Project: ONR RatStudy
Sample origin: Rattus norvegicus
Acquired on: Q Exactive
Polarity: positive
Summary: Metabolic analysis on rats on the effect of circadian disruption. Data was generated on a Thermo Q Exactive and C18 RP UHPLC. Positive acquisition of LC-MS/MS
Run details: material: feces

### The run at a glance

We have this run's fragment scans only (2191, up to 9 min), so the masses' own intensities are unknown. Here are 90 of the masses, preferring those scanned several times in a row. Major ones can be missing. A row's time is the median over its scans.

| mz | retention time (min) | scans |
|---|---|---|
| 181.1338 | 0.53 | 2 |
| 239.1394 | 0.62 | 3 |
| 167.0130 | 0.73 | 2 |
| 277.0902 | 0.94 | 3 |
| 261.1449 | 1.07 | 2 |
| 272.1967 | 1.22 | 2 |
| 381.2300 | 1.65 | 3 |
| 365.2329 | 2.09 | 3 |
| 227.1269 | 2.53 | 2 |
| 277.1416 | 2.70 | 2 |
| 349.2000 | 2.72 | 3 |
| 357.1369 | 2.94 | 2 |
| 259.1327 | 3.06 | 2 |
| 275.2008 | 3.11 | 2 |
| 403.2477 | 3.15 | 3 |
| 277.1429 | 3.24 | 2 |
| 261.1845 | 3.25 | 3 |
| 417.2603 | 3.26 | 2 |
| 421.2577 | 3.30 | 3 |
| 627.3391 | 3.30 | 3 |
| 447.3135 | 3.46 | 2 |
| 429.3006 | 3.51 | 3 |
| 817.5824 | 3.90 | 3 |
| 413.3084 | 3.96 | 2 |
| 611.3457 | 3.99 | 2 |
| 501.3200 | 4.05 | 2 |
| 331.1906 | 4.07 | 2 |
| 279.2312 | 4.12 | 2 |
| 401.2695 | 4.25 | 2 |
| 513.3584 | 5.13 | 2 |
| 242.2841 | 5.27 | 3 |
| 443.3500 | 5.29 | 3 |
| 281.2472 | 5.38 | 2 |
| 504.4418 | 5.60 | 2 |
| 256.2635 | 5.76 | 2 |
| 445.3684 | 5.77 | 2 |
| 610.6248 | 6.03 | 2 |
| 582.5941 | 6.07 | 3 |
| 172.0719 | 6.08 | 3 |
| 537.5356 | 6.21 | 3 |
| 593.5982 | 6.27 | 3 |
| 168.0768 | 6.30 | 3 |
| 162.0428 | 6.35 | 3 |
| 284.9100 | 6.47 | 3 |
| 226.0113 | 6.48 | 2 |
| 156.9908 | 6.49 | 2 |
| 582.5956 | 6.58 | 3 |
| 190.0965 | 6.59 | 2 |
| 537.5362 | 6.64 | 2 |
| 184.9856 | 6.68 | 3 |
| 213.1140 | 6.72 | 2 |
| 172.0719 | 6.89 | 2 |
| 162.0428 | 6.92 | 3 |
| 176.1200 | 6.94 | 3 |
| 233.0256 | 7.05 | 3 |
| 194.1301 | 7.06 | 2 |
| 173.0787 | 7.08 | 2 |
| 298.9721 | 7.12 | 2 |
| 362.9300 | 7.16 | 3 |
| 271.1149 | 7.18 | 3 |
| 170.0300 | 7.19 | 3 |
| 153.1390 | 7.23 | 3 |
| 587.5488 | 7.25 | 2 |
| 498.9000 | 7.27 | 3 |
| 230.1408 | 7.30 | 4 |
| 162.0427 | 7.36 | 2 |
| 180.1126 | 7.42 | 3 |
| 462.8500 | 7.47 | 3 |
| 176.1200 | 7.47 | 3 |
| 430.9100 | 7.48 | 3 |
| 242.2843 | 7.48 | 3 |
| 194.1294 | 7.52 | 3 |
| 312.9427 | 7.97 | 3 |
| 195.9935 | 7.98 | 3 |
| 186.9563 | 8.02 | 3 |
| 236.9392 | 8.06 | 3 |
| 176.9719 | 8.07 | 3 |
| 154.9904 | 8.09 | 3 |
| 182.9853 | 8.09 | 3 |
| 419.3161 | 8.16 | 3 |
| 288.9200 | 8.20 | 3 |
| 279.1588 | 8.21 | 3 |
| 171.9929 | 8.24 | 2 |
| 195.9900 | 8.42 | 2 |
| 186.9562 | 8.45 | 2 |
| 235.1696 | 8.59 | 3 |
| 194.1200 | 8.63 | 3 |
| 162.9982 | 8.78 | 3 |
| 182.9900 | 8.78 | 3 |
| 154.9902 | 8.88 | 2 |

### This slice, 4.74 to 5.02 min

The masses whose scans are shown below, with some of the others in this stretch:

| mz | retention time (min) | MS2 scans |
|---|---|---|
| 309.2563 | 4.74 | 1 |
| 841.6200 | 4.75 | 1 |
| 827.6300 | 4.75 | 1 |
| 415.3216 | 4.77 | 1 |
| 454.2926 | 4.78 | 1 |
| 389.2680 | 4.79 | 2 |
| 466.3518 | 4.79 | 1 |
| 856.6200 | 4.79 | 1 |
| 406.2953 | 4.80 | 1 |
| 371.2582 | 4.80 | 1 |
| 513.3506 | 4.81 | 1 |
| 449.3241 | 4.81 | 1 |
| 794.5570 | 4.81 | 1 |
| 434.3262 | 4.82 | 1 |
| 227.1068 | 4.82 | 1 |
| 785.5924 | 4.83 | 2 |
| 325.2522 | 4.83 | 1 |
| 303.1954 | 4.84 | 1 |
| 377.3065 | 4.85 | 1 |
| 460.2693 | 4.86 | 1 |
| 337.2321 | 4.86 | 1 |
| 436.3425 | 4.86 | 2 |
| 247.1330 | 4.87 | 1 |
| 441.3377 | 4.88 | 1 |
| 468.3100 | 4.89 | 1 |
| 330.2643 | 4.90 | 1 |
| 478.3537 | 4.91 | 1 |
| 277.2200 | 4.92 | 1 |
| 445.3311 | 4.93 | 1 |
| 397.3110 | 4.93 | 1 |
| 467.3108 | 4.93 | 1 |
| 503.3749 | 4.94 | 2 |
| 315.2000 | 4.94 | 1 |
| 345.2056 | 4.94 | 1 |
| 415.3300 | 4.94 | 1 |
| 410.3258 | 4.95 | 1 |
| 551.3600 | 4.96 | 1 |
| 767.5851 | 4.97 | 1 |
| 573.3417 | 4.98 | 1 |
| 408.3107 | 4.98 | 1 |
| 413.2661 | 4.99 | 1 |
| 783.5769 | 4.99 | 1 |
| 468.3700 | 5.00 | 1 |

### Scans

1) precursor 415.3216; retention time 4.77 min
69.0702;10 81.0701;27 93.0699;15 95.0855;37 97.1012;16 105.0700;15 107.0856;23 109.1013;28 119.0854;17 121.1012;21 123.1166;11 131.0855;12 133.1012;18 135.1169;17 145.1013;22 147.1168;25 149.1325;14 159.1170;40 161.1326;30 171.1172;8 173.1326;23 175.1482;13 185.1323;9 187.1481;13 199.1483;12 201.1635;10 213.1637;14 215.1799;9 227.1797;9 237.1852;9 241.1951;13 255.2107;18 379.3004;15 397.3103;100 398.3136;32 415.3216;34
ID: Ion formula C27H43O3+; adduct and structure open. Estimated probability 1.00. Likely class: Steroids and steroid derivatives.
Peaks: 415.3216 precursor | 397.3103 C27H41O2+ | 379.3004 C27H39O+ | 255.2107 C19H27+ | 241.1951 C18H25+ | 237.1852 C15H25O2+ | 227.1797 C17H23+ | 215.1799 C16H23+ | 213.1637 C16H21+ | 201.1635 C15H21+ | 199.1483 C15H19+ | 187.1481 C14H19+ | 185.1323 C14H17+ | 175.1482 C13H19+ | 173.1326 C13H17+ | 171.1172 C13H15+ | 161.1326 C12H17+ | 159.1170 C12H15+ | 149.1325 C11H17+ | 147.1168 C11H15+ | 145.1013 C11H13+ | 135.1169 C10H15+ | 133.1012 C10H13+ | 131.0855 C10H11+ | 123.1166 C9H15+ | 119.0854 C9H11+ | 109.1013 C8H13+ | 107.0856 C8H11+ | 105.0700 C8H9+ | 97.1012 C7H13+ | 95.0855 C7H11+ | 93.0699 C7H9+ | 81.0701 C6H9+ | 69.0702 C5H9+

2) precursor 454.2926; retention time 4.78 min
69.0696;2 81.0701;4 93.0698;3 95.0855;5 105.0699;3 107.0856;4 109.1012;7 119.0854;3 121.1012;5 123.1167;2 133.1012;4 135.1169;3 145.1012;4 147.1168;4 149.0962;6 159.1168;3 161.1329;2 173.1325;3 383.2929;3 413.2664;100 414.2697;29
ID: Best ion formula, uncertain: C26H41NNaO4+. This ion alone may not settle the call. Estimated probability 0.63.
Peaks: 149.0962 C10H13O+ | 109.1012 C8H13+ | 95.0855 C7H11+ | 81.0701 C6H9+

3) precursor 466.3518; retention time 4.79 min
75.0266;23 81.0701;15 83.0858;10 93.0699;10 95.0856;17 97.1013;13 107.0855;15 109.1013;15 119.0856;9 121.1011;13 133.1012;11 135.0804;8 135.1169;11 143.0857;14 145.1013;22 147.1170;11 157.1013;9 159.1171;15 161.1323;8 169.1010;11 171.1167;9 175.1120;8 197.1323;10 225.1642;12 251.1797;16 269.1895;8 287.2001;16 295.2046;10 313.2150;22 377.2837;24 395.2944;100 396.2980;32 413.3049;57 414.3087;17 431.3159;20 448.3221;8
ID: C27H48NO5+; most likely C27H44O5 as [M+NH4]+. No structure assigned. Estimated probability 0.96. Likely class: Steroids and steroid derivatives.
Ranked candidates for C27H44O5 [M+NH4]+: 3alpha,12alpha-Dihydroxy-7-oxo-5beta-cholestan-26-oic acid, CC(CCCC(C)C1CCC2C3C(=O)CC4CC(O)CCC4(C)C3CC(O)C12C)C(=O)O 15% | CC1(C)CCC(C(C)(O)C2CCC3(O)C4=CCC5CC(O)C(O)CC5(C)C4CCC23C)O1 4% | none of these 81%
Peaks: 431.3159 C27H43O4+ | 413.3049 C27H41O3+ | 395.2944 C27H39O2+ | 377.2837 C27H37O+ | 251.1797 C19H23+ | 225.1642 C17H21+ | 197.1323 C15H17+ | 175.1120 C12H15O+ | 171.1167 C13H15+ | 169.1010 C13H13+ | 161.1323 C12H17+ | 159.1171 C12H15+ | 157.1013 C12H13+ | 147.1170 C11H15+ | 145.1013 C11H13+ | 143.0857 C11H11+ | 135.1169 C10H15+ | 135.0804 C9H11O+ | 133.1012 C10H13+ | 119.0856 C9H11+ | 109.1013 C8H13+ | 107.0855 C8H11+ | 97.1013 C7H13+ | 95.0856 C7H11+ | 93.0699 C7H9+ | 83.0858 C6H11+ | 81.0701 C6H9+

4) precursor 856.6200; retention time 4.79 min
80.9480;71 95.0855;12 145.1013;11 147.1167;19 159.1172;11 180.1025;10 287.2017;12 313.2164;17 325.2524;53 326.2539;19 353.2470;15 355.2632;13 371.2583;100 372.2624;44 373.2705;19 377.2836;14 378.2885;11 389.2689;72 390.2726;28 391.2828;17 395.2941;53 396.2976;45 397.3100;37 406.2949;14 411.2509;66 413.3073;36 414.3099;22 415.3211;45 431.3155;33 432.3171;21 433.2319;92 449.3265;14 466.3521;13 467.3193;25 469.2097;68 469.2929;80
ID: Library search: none. Formula: undetermined. Small ions: 159.1172 C12H15+, 147.1167 C11H15+, 145.1013 C11H13+, 95.0855 C7H11+.

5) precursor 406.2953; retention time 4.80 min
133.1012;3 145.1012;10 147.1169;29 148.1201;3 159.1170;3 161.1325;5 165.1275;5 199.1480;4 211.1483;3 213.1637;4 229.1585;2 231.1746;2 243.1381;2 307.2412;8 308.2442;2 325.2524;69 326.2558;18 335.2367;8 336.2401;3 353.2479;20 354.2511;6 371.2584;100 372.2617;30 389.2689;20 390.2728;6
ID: C24H40NO4+; most likely C24H36O4 as [M+NH4]+. No structure assigned. Estimated probability 0.98. Likely class: Steroids and steroid derivatives.
Ranked candidates for C24H36O4 [M+NH4]+: 3,12-Diketocholanic acid, CC(CCC(=O)O)C1CCC2C3CCC4CC(=O)CCC4(C)C3CC(=O)C12C 45% | 3,7-Diketocholanic acid, CC(CCC(=O)O)C1CCC2C3C(=O)CC4CC(=O)CCC4(C)C3CCC12C 7% | none of these 48%
Peaks: 389.2689 C24H37O4+ | 371.2584 C24H35O3+ | 353.2479 C24H33O2+ | 335.2367 C24H31O+ | 325.2524 C23H33O+ | 307.2412 C23H31+ | 213.1637 C16H21+ | 165.1275 C11H17O+ | 161.1325 C12H17+ | 147.1169 C11H15+ | 145.1012 C11H13+

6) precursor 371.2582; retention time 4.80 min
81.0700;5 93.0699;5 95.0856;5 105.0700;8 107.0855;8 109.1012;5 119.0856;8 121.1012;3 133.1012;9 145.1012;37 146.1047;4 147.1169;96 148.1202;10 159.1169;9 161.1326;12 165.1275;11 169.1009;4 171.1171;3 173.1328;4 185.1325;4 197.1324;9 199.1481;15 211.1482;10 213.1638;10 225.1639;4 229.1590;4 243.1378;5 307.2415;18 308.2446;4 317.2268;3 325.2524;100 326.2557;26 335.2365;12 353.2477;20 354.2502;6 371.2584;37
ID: Elutes with scan 5, and together they fit one molecule, C24H36O4, as [M+NH4]+ there and [M+H-H2O]+ here. So this ion is probably C24H35O3+.
Peaks: 371.2584 precursor | 353.2477 C24H33O2+ | 335.2365 C24H31O+ | 325.2524 C23H33O+ | 307.2415 C23H31+ | 243.1378 C16H19O2+ | 213.1638 C16H21+ | 211.1482 C16H19+ | 199.1481 C15H19+ | 197.1324 C15H17+ | 185.1325 C14H17+ | 165.1275 C11H17O+ | 161.1326 C12H17+ | 159.1169 C12H15+ | 147.1169 C11H15+ | 145.1012 C11H13+ | 133.1012 C10H13+ | 119.0856 C9H11+ | 109.1012 C8H13+ | 107.0855 C8H11+ | 105.0700 C8H9+ | 95.0856 C7H11+ | 93.0699 C7H9+ | 81.0700 C6H9+

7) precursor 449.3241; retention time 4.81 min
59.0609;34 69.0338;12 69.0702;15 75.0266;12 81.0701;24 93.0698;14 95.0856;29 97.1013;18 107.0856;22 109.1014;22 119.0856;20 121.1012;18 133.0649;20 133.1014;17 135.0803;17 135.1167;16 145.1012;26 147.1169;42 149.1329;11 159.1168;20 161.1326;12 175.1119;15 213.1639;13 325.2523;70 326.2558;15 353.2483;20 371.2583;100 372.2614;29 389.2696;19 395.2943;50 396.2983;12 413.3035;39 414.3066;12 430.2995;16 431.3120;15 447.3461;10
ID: C27H45O5+; most likely C27H44O5 as [M+H]+. No structure assigned. Estimated probability 0.71. Likely class: Steroids and steroid derivatives.
Peaks: 413.3035 C27H41O3+ | 395.2943 C27H39O2+ | 389.2696 C24H37O4+ | 371.2583 C24H35O3+ | 353.2483 C24H33O2+ | 213.1639 C16H21+ | 175.1119 C12H15O+ | 161.1326 C12H17+ | 159.1168 C12H15+ | 149.1329 C11H17+ | 147.1169 C11H15+ | 145.1012 C11H13+ | 135.1167 C10H15+ | 135.0803 C9H11O+ | 133.1014 C10H13+ | 133.0649 C9H9O+ | 119.0856 C9H11+ | 109.1014 C8H13+ | 107.0856 C8H11+ | 97.1013 C7H13+ | 95.0856 C7H11+ | 93.0698 C7H9+ | 81.0701 C6H9+ | 69.0702 C5H9+ | 69.0338 C4H5O+

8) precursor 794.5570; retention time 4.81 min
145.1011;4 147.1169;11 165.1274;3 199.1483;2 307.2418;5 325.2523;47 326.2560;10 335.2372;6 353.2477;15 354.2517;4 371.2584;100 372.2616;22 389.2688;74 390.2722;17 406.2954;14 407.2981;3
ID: Appears at about the same time as scan 5, and together they fit one molecule, C24H36O4, as [M+NH4]+ there and [2M+NH4]+ here. Tentatively 3,12-Diketocholanic acid, CC(CCC(=O)O)C1CCC2C3CCC4CC(=O)CCC4(C)C3CC(=O)C12C (C24H36O4, [2M+NH4]+). This ion alone may not settle the call. Estimated probability 0.59.
Peaks: 406.2954 C24H40NO4+ | 389.2688 C24H37O4+ | 371.2584 C24H35O3+ | 353.2477 C24H33O2+ | 335.2372 C24H31O+ | 325.2523 C23H33O+ | 307.2418 C23H31+ | 147.1169 C11H15+

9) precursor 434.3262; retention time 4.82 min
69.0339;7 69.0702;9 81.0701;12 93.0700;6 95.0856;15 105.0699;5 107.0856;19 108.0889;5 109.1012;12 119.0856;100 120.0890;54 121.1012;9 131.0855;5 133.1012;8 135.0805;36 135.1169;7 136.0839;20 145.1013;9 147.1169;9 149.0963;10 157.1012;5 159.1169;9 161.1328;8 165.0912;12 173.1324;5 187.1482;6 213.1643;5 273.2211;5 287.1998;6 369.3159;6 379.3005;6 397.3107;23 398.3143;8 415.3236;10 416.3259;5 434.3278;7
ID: Ion formula C26H44NO4+; adduct and structure open. Estimated probability 0.93.
Peaks: 434.3278 precursor | 287.1998 C19H27O2+ | 273.2211 C19H29O+ | 213.1643 C16H21+ | 187.1482 C14H19+ | 173.1324 C13H17+ | 165.0912 C10H13O2+ | 161.1328 C12H17+ | 159.1169 C12H15+ | 157.1012 C12H13+ | 149.0963 C10H13O+ | 147.1169 C11H15+ | 145.1013 C11H13+ | 135.1169 C10H15+ | 135.0805 C9H11O+ | 133.1012 C10H13+ | 131.0855 C10H11+ | 119.0856 C9H11+ | 109.1012 C8H13+ | 107.0856 C8H11+ | 105.0699 C8H9+ | 95.0856 C7H11+ | 93.0700 C7H9+ | 81.0701 C6H9+ | 69.0702 C5H9+ | 69.0339 C4H5O+

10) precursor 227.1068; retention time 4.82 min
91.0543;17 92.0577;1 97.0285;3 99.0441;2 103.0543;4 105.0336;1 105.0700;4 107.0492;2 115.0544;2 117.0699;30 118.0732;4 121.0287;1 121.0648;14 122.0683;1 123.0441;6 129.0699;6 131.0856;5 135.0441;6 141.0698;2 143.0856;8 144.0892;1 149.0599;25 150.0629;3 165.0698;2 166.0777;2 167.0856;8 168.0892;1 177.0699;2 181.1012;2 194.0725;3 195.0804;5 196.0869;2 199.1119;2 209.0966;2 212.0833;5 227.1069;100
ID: Ion formula C15H15O2+; adduct and structure open. Estimated probability 1.00. Likely class: Stilbenes.
Peaks: 227.1069 precursor | 212.0833 C14H12O2+• | 209.0966 C15H13O+ | 199.1119 C14H15O+ | 195.0804 C14H11O+ | 194.0725 C14H10O+• | 181.1012 C14H13+ | 177.0699 C14H9+ | 167.0856 C13H11+ | 165.0698 C13H9+ | 149.0599 C9H9O2+ | 143.0856 C11H11+ | 141.0698 C11H9+ | 135.0441 C8H7O2+ | 131.0856 C10H11+ | 129.0699 C10H9+ | 123.0441 C7H7O2+ | 121.0648 C8H9O+ | 117.0699 C9H9+ | 115.0544 C9H7+ | 107.0492 C7H7O+ | 105.0700 C8H9+ | 103.0543 C8H7+ | 99.0441 C5H7O2+ | 97.0285 C5H5O2+ | 91.0543 C7H7+

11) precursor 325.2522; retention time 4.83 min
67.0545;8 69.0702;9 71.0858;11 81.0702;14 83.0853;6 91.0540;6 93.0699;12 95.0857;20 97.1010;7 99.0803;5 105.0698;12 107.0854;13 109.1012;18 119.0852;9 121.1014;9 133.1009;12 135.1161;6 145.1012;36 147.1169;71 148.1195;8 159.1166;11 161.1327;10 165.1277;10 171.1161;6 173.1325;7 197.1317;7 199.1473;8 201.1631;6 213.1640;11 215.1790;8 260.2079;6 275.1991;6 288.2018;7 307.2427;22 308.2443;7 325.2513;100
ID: Ion formula C23H33O+; adduct and structure open. Estimated probability 0.99.
Peaks: 325.2513 precursor | 307.2427 C23H31+ | 215.1790 C16H23+ | 213.1640 C16H21+ | 201.1631 C15H21+ | 199.1473 C15H19+ | 197.1317 C15H17+ | 173.1325 C13H17+ | 171.1161 C13H15+ | 165.1277 C11H17O+ | 161.1327 C12H17+ | 159.1166 C12H15+ | 147.1169 C11H15+ | 145.1012 C11H13+ | 135.1161 C10H15+ | 133.1009 C10H13+ | 119.0852 C9H11+ | 109.1012 C8H13+ | 107.0854 C8H11+ | 105.0698 C8H9+ | 99.0803 C6H11O+ | 97.1010 C7H13+ | 95.0857 C7H11+ | 93.0699 C7H9+ | 91.0540 C7H7+ | 83.0853 C6H11+ | 81.0702 C6H9+ | 71.0858 C5H11+ | 69.0702 C5H9+ | 67.0545 C5H7+

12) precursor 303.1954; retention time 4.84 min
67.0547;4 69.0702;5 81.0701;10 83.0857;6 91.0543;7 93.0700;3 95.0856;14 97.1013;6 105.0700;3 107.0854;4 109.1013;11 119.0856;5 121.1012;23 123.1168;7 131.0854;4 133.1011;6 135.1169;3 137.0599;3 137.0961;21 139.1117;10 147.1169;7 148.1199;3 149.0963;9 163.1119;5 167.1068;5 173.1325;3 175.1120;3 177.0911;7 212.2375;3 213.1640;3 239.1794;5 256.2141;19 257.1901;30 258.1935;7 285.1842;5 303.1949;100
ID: Ion formula C19H27O3+; adduct and structure open. Estimated probability 1.00. Likely class: Prenol lipids.
Peaks: 303.1949 precursor | 285.1842 C19H25O2+ | 257.1901 C18H25O+ | 239.1794 C18H23+ | 213.1640 C16H21+ | 177.0911 C11H13O2+ | 175.1120 C12H15O+ | 173.1325 C13H17+ | 167.1068 C10H15O2+ | 163.1119 C11H15O+ | 149.0963 C10H13O+ | 147.1169 C11H15+ | 139.1117 C9H15O+ | 137.0961 C9H13O+ | 137.0599 C8H9O2+ | 135.1169 C10H15+ | 133.1011 C10H13+ | 131.0854 C10H11+ | 123.1168 C9H15+ | 119.0856 C9H11+ | 109.1013 C8H13+ | 107.0854 C8H11+ | 105.0700 C8H9+ | 97.1013 C7H13+ | 95.0856 C7H11+ | 93.0700 C7H9+ | 91.0543 C7H7+ | 83.0857 C6H11+ | 81.0701 C6H9+ | 69.0702 C5H9+ | 67.0547 C5H7+

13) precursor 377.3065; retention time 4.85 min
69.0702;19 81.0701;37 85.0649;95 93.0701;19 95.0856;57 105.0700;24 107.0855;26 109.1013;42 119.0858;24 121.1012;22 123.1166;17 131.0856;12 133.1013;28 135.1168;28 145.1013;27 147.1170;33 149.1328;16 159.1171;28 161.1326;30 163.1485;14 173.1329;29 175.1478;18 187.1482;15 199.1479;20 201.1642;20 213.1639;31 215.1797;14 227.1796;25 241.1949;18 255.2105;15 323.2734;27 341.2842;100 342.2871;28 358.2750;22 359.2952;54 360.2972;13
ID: Ion formula C24H41O3+; adduct and structure open. Estimated probability 1.00. Likely class: Steroids and steroid derivatives.
Peaks: 359.2952 C24H39O2+ | 341.2842 C24H37O+ | 323.2734 C24H35+ | 215.1797 C16H23+ | 201.1642 C15H21+ | 199.1479 C15H19+ | 187.1482 C14H19+ | 175.1478 C13H19+ | 173.1329 C13H17+ | 163.1485 C12H19+ | 161.1326 C12H17+ | 159.1171 C12H15+ | 149.1328 C11H17+ | 147.1170 C11H15+ | 145.1013 C11H13+ | 135.1168 C10H15+ | 133.1013 C10H13+ | 131.0856 C10H11+ | 123.1166 C9H15+ | 119.0858 C9H11+ | 109.1013 C8H13+ | 107.0855 C8H11+ | 105.0700 C8H9+ | 95.0856 C7H11+ | 93.0701 C7H9+ | 85.0649 C5H9O+ | 81.0701 C6H9+ | 69.0702 C5H9+

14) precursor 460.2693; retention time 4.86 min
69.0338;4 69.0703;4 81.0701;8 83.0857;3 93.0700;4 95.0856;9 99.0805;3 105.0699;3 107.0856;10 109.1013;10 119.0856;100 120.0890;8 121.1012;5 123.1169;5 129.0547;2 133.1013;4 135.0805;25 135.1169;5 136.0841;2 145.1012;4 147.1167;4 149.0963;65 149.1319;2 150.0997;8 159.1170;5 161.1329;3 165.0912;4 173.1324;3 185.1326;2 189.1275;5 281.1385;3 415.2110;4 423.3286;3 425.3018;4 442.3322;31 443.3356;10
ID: C26H38NO6+; most likely C26H34O6 as [M+NH4]+. No structure assigned. Estimated probability 0.71.
Peaks: 415.2110 C24H31O6+ | 189.1275 C13H17O+ | 159.1170 C12H15+ | 149.0963 C10H13O+ | 135.1169 C10H15+ | 135.0805 C9H11O+ | 123.1169 C9H15+ | 119.0856 C9H11+ | 109.1013 C8H13+ | 107.0856 C8H11+ | 95.0856 C7H11+ | 81.0701 C6H9+ | 69.0703 C5H9+

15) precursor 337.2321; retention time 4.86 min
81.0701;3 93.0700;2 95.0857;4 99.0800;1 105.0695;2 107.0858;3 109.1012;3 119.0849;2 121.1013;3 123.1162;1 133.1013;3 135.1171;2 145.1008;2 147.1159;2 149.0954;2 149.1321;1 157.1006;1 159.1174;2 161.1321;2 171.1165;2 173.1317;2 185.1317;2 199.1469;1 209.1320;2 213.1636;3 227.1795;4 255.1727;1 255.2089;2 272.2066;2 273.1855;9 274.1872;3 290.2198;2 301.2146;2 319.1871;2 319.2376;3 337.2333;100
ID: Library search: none. Formula: undetermined. Small ions: 161.1321 C12H17+, 159.1174 C12H15+, 149.1321 C11H17+, 145.1008 C11H13+, 135.1171 C10H15+, 133.1013 C10H13+, 123.1162 C9H15+, 119.0849 C9H11+, 109.1012 C8H13+, 107.0858 C8H11+, 105.0695 C8H9+, 95.0857 C7H11+, 93.0700 C7H9+, 81.0701 C6H9+.

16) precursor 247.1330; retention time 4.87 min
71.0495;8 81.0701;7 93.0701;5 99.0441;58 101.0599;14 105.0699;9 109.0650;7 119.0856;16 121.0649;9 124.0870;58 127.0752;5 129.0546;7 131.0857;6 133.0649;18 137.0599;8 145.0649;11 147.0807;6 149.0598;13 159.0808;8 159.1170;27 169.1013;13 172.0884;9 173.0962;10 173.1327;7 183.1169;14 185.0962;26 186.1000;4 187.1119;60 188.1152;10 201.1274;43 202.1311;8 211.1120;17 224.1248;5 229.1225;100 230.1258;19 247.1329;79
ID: Ion formula C15H19O3+; adduct and structure open. Estimated probability 1.00.
Peaks: 247.1329 precursor | 229.1225 C15H17O2+ | 211.1120 C15H15O+ | 201.1274 C14H17O+ | 187.1119 C13H15O+ | 185.0962 C13H13O+ | 183.1169 C14H15+ | 173.1327 C13H17+ | 173.0962 C12H13O+ | 169.1013 C13H13+ | 159.1170 C12H15+ | 159.0808 C11H11O+ | 149.0598 C9H9O2+ | 147.0807 C10H11O+ | 145.0649 C10H9O+ | 137.0599 C8H9O2+ | 133.0649 C9H9O+ | 131.0857 C10H11+ | 129.0546 C6H9O3+ | 127.0752 C7H11O2+ | 121.0649 C8H9O+ | 119.0856 C9H11+ | 109.0650 C7H9O+ | 105.0699 C8H9+ | 101.0599 C5H9O2+ | 99.0441 C5H7O2+ | 93.0701 C7H9+ | 81.0701 C6H9+ | 71.0495 C4H7O+

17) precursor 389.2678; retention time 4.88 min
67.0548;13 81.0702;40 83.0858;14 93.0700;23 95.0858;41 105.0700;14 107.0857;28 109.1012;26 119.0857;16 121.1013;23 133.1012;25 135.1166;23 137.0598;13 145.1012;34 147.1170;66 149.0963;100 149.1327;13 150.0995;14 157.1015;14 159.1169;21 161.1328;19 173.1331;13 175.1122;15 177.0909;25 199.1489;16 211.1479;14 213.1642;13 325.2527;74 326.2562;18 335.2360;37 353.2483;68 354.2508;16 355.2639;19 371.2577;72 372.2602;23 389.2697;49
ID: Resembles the [M+H-H2O]+ spectrum of Deoxycholic acid (CC(CCC(=O)O)C1CCC2C3CCC4CC(O)CCC4(C)C3CC(O)C12C, m/z 375.2894); the precursor differs by +O -H2. Ion formula C24H37O4+. The scaffold is a hypothesis.
Peaks: 389.2697 precursor | 371.2577 C24H35O3+ | 353.2483 C24H33O2+ | 335.2360 C24H31O+ | 325.2527 C23H33O+ | 211.1479 C16H19+ | 175.1122 C12H15O+ | 173.1331 C13H17+ | 161.1328 C12H17+ | 159.1169 C12H15+ | 157.1015 C12H13+ | 149.1327 C11H17+ | 149.0963 C10H13O+ | 147.1170 C11H15+ | 145.1012 C11H13+ | 135.1166 C10H15+ | 133.1012 C10H13+ | 119.0857 C9H11+ | 109.1012 C8H13+ | 107.0857 C8H11+ | 105.0700 C8H9+ | 95.0858 C7H11+ | 93.0700 C7H9+ | 83.0858 C6H11+ | 81.0702 C6H9+ | 67.0548 C5H7+

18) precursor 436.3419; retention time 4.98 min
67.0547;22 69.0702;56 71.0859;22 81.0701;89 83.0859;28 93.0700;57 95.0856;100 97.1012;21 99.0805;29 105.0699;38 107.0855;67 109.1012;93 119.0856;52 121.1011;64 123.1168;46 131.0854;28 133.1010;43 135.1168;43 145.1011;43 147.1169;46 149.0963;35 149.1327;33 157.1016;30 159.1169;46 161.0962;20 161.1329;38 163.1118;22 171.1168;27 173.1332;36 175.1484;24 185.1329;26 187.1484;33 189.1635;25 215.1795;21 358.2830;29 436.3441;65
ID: C26H46NO4+ fits the precursor's mass; [M+H]+ of C26H45NO4. Structure not assigned.
Peaks: 436.3441 precursor | 215.1795 C16H23+ | 189.1635 C14H21+ | 187.1484 C14H19+ | 185.1329 C14H17+ | 175.1484 C13H19+ | 173.1332 C13H17+ | 171.1168 C13H15+ | 163.1118 C11H15O+ | 161.1329 C12H17+ | 161.0962 C11H13O+ | 159.1169 C12H15+ | 157.1016 C12H13+ | 149.1327 C11H17+ | 149.0963 C10H13O+ | 147.1169 C11H15+ | 145.1011 C11H13+ | 135.1168 C10H15+ | 133.1010 C10H13+ | 131.0854 C10H11+ | 123.1168 C9H15+ | 119.0856 C9H11+ | 109.1012 C8H13+ | 107.0855 C8H11+ | 105.0699 C8H9+ | 99.0805 C6H11O+ | 97.1012 C7H13+ | 95.0856 C7H11+ | 93.0700 C7H9+ | 83.0859 C6H11+ | 81.0701 C6H9+ | 71.0859 C5H11+ | 69.0702 C5H9+ | 67.0547 C5H7+

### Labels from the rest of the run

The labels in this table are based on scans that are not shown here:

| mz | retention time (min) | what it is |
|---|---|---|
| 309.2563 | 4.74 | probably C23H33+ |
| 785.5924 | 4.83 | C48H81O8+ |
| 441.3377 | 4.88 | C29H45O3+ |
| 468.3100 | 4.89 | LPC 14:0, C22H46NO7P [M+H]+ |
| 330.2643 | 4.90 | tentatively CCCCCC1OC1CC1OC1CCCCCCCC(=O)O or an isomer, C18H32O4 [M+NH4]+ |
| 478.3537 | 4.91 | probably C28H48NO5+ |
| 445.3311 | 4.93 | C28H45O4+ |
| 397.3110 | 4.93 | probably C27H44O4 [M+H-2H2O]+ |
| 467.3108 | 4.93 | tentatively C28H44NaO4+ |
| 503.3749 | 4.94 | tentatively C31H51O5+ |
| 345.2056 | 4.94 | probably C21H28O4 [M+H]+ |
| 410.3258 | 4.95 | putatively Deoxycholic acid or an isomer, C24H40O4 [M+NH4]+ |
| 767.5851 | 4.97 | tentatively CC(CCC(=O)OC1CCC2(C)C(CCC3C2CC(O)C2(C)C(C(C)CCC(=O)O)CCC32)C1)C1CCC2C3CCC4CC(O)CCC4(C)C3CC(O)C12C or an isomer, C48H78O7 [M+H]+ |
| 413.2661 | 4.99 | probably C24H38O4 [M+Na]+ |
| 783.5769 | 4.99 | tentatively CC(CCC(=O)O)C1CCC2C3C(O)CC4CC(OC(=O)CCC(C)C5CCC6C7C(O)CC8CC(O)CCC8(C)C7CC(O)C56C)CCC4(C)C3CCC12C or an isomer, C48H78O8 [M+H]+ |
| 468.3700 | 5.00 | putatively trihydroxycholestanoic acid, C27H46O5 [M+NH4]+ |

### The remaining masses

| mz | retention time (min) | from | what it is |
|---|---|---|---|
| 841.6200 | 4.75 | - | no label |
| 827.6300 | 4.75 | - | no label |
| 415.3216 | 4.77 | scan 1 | C27H43O3+ |
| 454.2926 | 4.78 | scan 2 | tentatively C26H41NNaO4+ |
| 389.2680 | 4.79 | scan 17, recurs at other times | C24H37O4+ (perhaps background, or a peak's tail) |
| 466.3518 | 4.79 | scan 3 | probably C27H44O5 [M+NH4]+ |
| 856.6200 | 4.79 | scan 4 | no label |
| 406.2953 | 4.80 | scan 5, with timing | probably [M+NH4]+ of the molecule that gives 794.5570 (tentatively 3,12-Diketocholanic acid) |
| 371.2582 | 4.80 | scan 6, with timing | probably [M+H-H2O]+ of the molecule that gives 794.5570 (tentatively 3,12-Diketocholanic acid) |
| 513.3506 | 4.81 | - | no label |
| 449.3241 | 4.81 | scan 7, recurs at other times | probably C27H44O5 [M+H]+ (perhaps background, or a peak's tail) |
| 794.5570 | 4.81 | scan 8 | tentatively 3,12-Diketocholanic acid, C24H36O4 [2M+NH4]+ |
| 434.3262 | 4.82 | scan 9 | C26H44NO4+ |
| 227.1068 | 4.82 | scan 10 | C15H15O2+ |
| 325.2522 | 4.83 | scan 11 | C23H33O+ |
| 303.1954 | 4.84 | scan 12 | C19H27O3+ |
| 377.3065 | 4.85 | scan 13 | C24H41O3+ |
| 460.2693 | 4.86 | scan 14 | probably C26H34O6 [M+NH4]+ |
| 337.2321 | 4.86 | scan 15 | no label |
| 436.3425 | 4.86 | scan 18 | probably C26H45NO4 [M+H]+ |
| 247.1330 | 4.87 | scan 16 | C15H19O3+ |
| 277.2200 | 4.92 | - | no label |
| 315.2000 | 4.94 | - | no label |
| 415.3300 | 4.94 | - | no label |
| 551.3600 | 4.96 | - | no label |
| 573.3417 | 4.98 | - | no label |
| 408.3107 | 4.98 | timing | probably [M+NH4]+ of the molecule that gives 413.2661 (C24H38O4) |

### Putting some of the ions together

- At 4.81 min, 3 masses probably come from one molecule, tentatively 3,12-Diketocholanic acid (C24H36O4): 794.5570 [2M+NH4]+, 406.2953 [M+NH4]+ and 371.2582 [M+H-H2O]+.
- At 4.99 min, 2 masses probably come from one molecule, C24H38O4: 413.2661 [M+Na]+ and 408.3107 [M+NH4]+.